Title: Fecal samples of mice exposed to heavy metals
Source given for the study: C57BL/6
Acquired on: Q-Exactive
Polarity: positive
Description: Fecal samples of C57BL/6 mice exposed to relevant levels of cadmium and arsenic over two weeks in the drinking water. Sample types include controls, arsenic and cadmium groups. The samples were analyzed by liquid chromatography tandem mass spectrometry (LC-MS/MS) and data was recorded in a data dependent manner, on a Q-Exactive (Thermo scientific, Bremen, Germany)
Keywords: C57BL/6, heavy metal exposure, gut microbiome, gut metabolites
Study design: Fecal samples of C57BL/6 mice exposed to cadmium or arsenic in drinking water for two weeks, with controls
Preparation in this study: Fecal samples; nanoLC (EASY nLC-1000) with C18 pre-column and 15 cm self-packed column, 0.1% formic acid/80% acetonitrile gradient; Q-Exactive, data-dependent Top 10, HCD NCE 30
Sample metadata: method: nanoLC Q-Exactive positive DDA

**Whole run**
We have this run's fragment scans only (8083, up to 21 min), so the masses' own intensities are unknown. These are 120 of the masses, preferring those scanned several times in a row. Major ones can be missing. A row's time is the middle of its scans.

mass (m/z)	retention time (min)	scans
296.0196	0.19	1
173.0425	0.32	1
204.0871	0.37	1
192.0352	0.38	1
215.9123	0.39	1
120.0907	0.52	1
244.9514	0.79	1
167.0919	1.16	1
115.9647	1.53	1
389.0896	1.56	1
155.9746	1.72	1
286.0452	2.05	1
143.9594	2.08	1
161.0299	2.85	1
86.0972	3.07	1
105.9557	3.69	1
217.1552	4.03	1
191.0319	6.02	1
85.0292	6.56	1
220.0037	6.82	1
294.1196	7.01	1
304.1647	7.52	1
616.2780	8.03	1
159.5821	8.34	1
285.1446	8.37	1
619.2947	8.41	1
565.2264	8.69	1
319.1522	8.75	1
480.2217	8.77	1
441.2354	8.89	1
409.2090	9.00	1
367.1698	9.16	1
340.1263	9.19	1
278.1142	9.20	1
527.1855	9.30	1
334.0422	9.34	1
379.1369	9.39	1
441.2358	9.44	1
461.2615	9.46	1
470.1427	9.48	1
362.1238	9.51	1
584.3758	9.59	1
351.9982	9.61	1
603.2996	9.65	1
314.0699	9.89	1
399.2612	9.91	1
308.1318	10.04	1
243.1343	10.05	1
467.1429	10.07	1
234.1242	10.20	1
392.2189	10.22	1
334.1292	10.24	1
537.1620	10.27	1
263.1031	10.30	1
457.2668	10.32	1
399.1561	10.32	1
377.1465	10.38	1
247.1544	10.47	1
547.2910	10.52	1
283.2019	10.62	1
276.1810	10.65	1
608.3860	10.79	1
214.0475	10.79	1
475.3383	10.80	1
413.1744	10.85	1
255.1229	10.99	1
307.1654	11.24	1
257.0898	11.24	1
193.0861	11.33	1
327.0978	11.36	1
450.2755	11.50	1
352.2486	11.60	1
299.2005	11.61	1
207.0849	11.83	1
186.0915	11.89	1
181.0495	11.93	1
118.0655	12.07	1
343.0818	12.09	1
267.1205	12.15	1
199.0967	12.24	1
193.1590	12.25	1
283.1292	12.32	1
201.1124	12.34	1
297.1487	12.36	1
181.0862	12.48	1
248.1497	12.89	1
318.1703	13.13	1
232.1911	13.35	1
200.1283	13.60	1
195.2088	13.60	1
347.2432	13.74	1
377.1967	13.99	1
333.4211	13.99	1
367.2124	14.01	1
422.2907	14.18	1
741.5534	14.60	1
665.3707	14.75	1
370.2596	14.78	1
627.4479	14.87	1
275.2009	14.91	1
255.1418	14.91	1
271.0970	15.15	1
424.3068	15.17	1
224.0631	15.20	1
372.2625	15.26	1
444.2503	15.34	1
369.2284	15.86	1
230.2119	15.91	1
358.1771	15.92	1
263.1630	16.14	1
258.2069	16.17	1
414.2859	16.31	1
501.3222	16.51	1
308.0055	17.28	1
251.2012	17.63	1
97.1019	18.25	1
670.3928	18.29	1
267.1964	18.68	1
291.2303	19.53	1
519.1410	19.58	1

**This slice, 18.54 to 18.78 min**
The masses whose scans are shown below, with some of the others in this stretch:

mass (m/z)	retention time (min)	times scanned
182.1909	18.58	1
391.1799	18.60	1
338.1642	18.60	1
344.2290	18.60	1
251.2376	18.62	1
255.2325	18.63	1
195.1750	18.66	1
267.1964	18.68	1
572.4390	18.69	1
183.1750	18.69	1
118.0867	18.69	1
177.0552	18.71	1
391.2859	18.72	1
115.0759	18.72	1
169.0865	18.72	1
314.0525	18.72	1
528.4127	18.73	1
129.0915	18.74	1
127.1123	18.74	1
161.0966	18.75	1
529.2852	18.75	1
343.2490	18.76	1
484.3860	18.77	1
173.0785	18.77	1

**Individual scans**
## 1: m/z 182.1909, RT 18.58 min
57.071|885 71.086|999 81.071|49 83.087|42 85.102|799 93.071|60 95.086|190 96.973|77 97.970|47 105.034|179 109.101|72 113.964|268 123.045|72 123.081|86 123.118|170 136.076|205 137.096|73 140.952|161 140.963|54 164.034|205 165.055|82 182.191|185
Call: Ion formula C12H24N+; adduct and structure open. (p = 1.00).
Peak formulas, by exact mass:
57.071 C4H9+
71.086 C5H11+
81.071 C6H9+
83.087 C6H11+ loss of C6H13N
85.102 C6H13+ loss of C6H11N
93.071 C7H9+
95.086 C7H11+ loss of C5H13N
109.101 C8H13+ loss of C4H11N
123.118 C9H15+ loss of C3H9N
182.191 C12H24N+ precursor

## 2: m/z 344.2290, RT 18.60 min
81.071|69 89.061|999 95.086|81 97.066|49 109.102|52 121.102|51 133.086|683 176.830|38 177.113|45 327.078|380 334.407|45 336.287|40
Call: heptaethylene glycol, OCCOCCOCCOCCOCCOCCOCCO or a close isomer (C14H30O8, [M+NH4]+). (p = 0.91). Class: Organooxygen compounds.
Peak formulas, by exact mass:
81.071 C6H9+
89.061 C4H9O2+
95.086 C7H11+
97.066 C6H9O+
109.102 C8H13+
121.102 C9H13+
133.086 C6H13O3+
177.113 C8H17O4+
Ranked candidates for C14H30O8 [M+NH4]+:
heptaethylene glycol, OCCOCCOCCOCCOCCOCCOCCO 43%
none of these 57%

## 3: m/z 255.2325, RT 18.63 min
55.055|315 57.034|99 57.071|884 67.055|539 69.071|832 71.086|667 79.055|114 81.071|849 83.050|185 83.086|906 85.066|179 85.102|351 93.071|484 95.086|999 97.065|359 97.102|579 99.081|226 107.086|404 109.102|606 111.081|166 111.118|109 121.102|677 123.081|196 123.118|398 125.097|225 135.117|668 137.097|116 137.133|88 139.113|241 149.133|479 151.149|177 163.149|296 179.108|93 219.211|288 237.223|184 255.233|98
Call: Ion formula C16H31O2+; adduct and structure open. (p = 1.00). Class: Fatty Acyls.
Peak formulas, by exact mass:
55.055 C4H7+
57.034 C3H5O+
57.071 C4H9+
67.055 C5H7+
69.071 C5H9+
71.086 C5H11+
79.055 C6H7+
81.071 C6H9+
83.050 C5H7O+
83.086 C6H11+
85.066 C5H9O+
85.102 C6H13+
93.071 C7H9+
95.086 C7H11+
97.065 C6H9O+
97.102 C7H13+
99.081 C6H11O+
107.086 C8H11+
109.102 C8H13+
111.081 C7H11O+
111.118 C8H15+
121.102 C9H13+
123.081 C8H11O+
123.118 C9H15+
125.097 C8H13O+
135.117 C10H15+
137.097 C9H13O+
137.133 C10H17+
139.113 C9H15O+
151.149 C11H19+
219.211 C16H27+ loss of 2 H2O
237.223 C16H29O+ loss of H2O
255.233 C16H31O2+ precursor

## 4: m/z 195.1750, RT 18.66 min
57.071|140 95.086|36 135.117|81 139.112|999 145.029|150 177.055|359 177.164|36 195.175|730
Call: Ion formula C13H23O+; adduct and structure open. (p = 0.99).
Peak formulas, by exact mass:
57.071 C4H9+
135.117 C10H15+ loss of C3H8O
139.112 C9H15O+ loss of C4H8
195.175 C13H23O+ precursor

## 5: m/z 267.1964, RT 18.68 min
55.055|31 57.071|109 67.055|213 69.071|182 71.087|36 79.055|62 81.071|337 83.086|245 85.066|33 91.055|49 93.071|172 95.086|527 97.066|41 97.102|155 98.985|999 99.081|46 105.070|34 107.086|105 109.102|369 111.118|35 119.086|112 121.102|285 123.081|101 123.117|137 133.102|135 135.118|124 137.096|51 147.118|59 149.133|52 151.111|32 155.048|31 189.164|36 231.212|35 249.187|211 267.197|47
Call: Ion formula C16H27O3+; adduct and structure open. (p = 0.99).
Peak formulas, by exact mass:
57.071 C4H9+
67.055 C5H7+
69.071 C5H9+
79.055 C6H7+
81.071 C6H9+
83.086 C6H11+
91.055 C7H7+
93.071 C7H9+
95.086 C7H11+
97.066 C6H9O+
97.102 C7H13+
99.081 C6H11O+
107.086 C8H11+
109.102 C8H13+
119.086 C9H11+
121.102 C9H13+
123.081 C8H11O+
123.117 C9H15+
133.102 C10H13+
135.118 C10H15+
137.096 C9H13O+
147.118 C11H15+
149.133 C11H17+
249.187 C16H25O2+ loss of H2O
267.197 C16H27O3+ precursor

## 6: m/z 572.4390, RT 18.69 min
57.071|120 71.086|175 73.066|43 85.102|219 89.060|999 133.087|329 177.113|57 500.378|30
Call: [M+NH4]+ of C28H58O10; a weak lead is CCCCCCCCCCOCCOCCOCCOCCOCCOCCOCCOCCOCCO or something close to it. (p = 0.53).
Peak formulas, by exact mass:
57.071 C4H9+
71.086 C5H11+
73.066 C4H9O+
85.102 C6H13+
89.060 C4H9O2+
133.087 C6H13O3+
177.113 C8H17O4+
Ranked candidates for C28H58O10 [M+NH4]+:
CCCCCCCCCCOCCOCCOCCOCCOCCOCCOCCOCCOCCO 32%
CC(C)CCCCCCCOCCOCCOCCOCCOCCOCCOCCOCCOCCO 4%
none of these 64%

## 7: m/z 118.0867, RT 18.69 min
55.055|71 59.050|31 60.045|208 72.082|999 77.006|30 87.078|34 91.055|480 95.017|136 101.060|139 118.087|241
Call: Ion formula C5H12NO2+; adduct and structure open. (p = 0.99).
Peak formulas, by exact mass:
55.055 C4H7+ loss of CH5NO2
60.045 C2H6NO+ loss of C3H6O
72.082 C4H10N+ loss of CH2O2
101.060 C5H9O2+ loss of NH3
118.087 C5H12NO2+ precursor

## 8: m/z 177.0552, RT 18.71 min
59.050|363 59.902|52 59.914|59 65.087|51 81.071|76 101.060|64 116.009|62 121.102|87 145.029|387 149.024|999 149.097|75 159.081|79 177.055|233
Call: Tentative composition C10H9O3+. (p = 0.87).
Peak formulas, by exact mass:
145.029 C9H5O2+ loss of CH4O
149.024 C8H5O3+ loss of C2H4
177.055 C10H9O3+ precursor

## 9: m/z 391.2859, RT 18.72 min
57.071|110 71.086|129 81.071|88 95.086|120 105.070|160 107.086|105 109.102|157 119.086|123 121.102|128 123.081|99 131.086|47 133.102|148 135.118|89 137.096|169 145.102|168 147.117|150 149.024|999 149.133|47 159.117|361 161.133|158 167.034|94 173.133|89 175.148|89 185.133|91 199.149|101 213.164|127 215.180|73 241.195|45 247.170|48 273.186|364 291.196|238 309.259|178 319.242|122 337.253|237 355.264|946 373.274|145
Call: Ion formula C24H39O4+; adduct and structure open. (p = 1.00). Class: Steroids and steroid derivatives.
Peak formulas, by exact mass:
57.071 C4H9+
71.086 C5H11+
81.071 C6H9+
95.086 C7H11+
105.070 C8H9+
107.086 C8H11+
109.102 C8H13+
119.086 C9H11+
121.102 C9H13+
123.081 C8H11O+
131.086 C10H11+
133.102 C10H13+
135.118 C10H15+
137.096 C9H13O+
145.102 C11H13+
147.117 C11H15+
149.024 C8H5O3+
149.133 C11H17+
159.117 C12H15+
161.133 C12H17+
167.034 C8H7O4+
173.133 C13H17+
175.148 C13H19+
185.133 C14H17+
199.149 C15H19+
213.164 C16H21+
215.180 C16H23+
241.195 C18H25+
247.170 C16H23O2+
273.186 C18H25O2+
291.196 C18H27O3+
309.259 C23H33+
319.242 C24H31+
355.264 C24H35O2+ loss of 2 H2O
373.274 C24H37O3+ loss of H2O

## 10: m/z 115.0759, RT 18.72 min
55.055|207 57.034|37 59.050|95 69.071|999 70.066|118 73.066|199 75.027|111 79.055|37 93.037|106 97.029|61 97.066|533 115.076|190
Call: C6H11O2+ fits the precursor's mass; [M+H]+ of C6H10O2. Structure not assigned.
Peak formulas, by exact mass:
55.055 C4H7+ loss of C2H4O2
59.050 C3H7O+ loss of C3H4O
69.071 C5H9+ loss of CH2O2
73.066 C4H9O+ loss of C2H2O
97.066 C6H9O+ loss of H2O
115.076 C6H11O2+ precursor

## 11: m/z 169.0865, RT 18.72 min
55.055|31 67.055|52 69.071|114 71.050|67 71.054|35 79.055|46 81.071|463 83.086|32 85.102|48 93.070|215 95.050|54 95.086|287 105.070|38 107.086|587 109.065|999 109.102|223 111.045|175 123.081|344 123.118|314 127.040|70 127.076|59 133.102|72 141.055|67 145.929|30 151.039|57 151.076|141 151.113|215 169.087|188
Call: Likely formula C9H12O3 ([M+H]+, ion C9H13O3+). (p = 0.77).
Peak formulas, by exact mass:
67.055 C5H7+
69.071 C5H9+
71.050 C4H7O+ loss of C5H6O2
79.055 C6H7+ loss of C3H6O3
81.071 C6H9+ loss of C3H4O3
85.102 C6H13+ loss of C3O3
93.070 C7H9+ loss of C2H4O3
95.050 C6H7O+ loss of C3H6O2
95.086 C7H11+ loss of C2H2O3
107.086 C8H11+ loss of CH2O3
109.065 C7H9O+ loss of C2H4O2
111.045 C6H7O2+ loss of C3H6O
123.081 C8H11O+ loss of CH2O2
127.040 C6H7O3+ loss of C3H6
127.076 C7H11O2+ loss of C2H2O
141.055 C7H9O3+ loss of C2H4
151.076 C9H11O2+ loss of H2O
169.087 C9H13O3+ precursor

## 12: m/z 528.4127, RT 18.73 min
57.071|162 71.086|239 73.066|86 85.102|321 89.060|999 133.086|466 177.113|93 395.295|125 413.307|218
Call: [M+NH4]+ of C26H54O9; a weak lead is CCCCCCCCCCOCCOCCOCCOCCOCCOCCOCCOCCO or something close to it. (p = 0.70). Class: Organooxygen compounds.
Peak formulas, by exact mass:
57.071 C4H9+
71.086 C5H11+
73.066 C4H9O+
85.102 C6H13+
89.060 C4H9O2+
133.086 C6H13O3+
177.113 C8H17O4+

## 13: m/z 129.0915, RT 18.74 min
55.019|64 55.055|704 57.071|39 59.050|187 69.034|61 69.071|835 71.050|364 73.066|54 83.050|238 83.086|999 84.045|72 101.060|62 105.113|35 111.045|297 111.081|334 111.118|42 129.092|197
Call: Likely formula C7H12O2 ([M+H]+, ion C7H13O2+). (p = 0.90).
Peak formulas, by exact mass:
55.019 C3H3O+ loss of C4H10O
55.055 C4H7+ loss of C3H6O2
59.050 C3H7O+ loss of C4H6O
69.034 C4H5O+ loss of C3H8O
69.071 C5H9+ loss of C2H4O2
71.050 C4H7O+ loss of C3H6O
73.066 C4H9O+ loss of C3H4O
83.050 C5H7O+ loss of C2H6O
83.086 C6H11+ loss of CH2O2
101.060 C5H9O2+ loss of C2H4
111.081 C7H11O+ loss of H2O
129.092 C7H13O2+ precursor

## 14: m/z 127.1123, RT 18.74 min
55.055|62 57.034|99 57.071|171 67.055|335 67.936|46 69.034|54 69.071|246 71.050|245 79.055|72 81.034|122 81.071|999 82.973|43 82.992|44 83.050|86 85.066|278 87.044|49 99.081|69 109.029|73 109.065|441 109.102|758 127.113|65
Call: Likely formula C8H14O ([M+H]+, ion C8H15O+). (p = 0.86).
Peak formulas, by exact mass:
55.055 C4H7+ loss of C4H8O
57.034 C3H5O+ loss of C5H10
57.071 C4H9+ loss of C4H6O
67.055 C5H7+ loss of C3H8O
69.034 C4H5O+ loss of C4H10
69.071 C5H9+ loss of C3H6O
71.050 C4H7O+ loss of C4H8
79.055 C6H7+
81.071 C6H9+ loss of C2H6O
83.050 C5H7O+ loss of C3H8
85.066 C5H9O+ loss of C3H6
99.081 C6H11O+ loss of C2H4
109.102 C8H13+ loss of H2O
127.113 C8H15O+ precursor

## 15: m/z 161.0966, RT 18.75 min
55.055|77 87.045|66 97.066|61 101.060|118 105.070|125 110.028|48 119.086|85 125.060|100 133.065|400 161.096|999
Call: Ion formula C11H13O+; adduct and structure open. (p = 0.99).
Peak formulas, by exact mass:
55.055 C4H7+
97.066 C6H9O+ loss of C5H4
105.070 C8H9+ loss of C3H4O
119.086 C9H11+ loss of C2H2O
133.065 C9H9O+ loss of C2H4
161.096 C11H13O+ precursor
Ranked candidates for C11H14O2 [M+H-H2O]+:
3-(4-ethylphenyl)propanoic Acid, CCc1ccc(CCC(=O)O)cc1 11%
Ethyl 3-phenylpropionate, CCOC(=O)CCc1ccccc1 4%
none of these 85%

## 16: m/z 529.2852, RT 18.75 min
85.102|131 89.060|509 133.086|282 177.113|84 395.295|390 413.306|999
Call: Ion formula C27H45O8S+; adduct and structure open.

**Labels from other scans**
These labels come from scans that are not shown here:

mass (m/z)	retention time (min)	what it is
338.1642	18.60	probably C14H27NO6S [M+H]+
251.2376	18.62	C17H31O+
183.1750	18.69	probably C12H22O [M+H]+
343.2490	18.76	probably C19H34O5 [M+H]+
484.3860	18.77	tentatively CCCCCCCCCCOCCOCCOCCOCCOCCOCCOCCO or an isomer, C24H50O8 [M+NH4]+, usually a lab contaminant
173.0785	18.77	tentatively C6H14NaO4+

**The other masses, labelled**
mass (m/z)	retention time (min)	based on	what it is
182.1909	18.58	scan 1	C12H24N+
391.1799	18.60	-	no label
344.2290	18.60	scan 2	heptaethylene glycol or an isomer, C14H30O8 [M+NH4]+, usually a lab contaminant
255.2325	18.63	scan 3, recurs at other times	C16H31O2+ (perhaps background, or a peak's tail)
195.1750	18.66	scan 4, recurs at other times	C13H23O+ (perhaps background, or a peak's tail)
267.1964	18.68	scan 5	C16H27O3+
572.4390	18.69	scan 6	tentatively CCCCCCCCCCOCCOCCOCCOCCOCCOCCOCCOCCOCCO or an isomer, C28H58O10 [M+NH4]+, usually a lab contaminant
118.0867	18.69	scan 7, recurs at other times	C5H12NO2+ (perhaps background, or a peak's tail)
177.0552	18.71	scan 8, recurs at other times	tentatively C10H9O3+ (perhaps background, or a peak's tail)
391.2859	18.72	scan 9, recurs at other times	C24H39O4+ (perhaps background, or a peak's tail)
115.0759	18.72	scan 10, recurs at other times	probably C6H10O2 [M+H]+ (perhaps background, or a peak's tail)
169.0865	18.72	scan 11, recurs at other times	probably C9H12O3 [M+H]+ (perhaps background, or a peak's tail)
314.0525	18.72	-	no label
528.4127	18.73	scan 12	tentatively CCCCCCCCCCOCCOCCOCCOCCOCCOCCOCCOCCO or an isomer, C26H54O9 [M+NH4]+, usually a lab contaminant
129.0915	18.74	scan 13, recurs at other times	probably C7H12O2 [M+H]+ (perhaps background, or a peak's tail)
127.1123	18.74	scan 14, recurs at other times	probably C8H14O [M+H]+ (perhaps background, or a peak's tail)
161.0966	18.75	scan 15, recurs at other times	C11H13O+ (perhaps background, or a peak's tail)
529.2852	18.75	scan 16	probably C27H45O8S+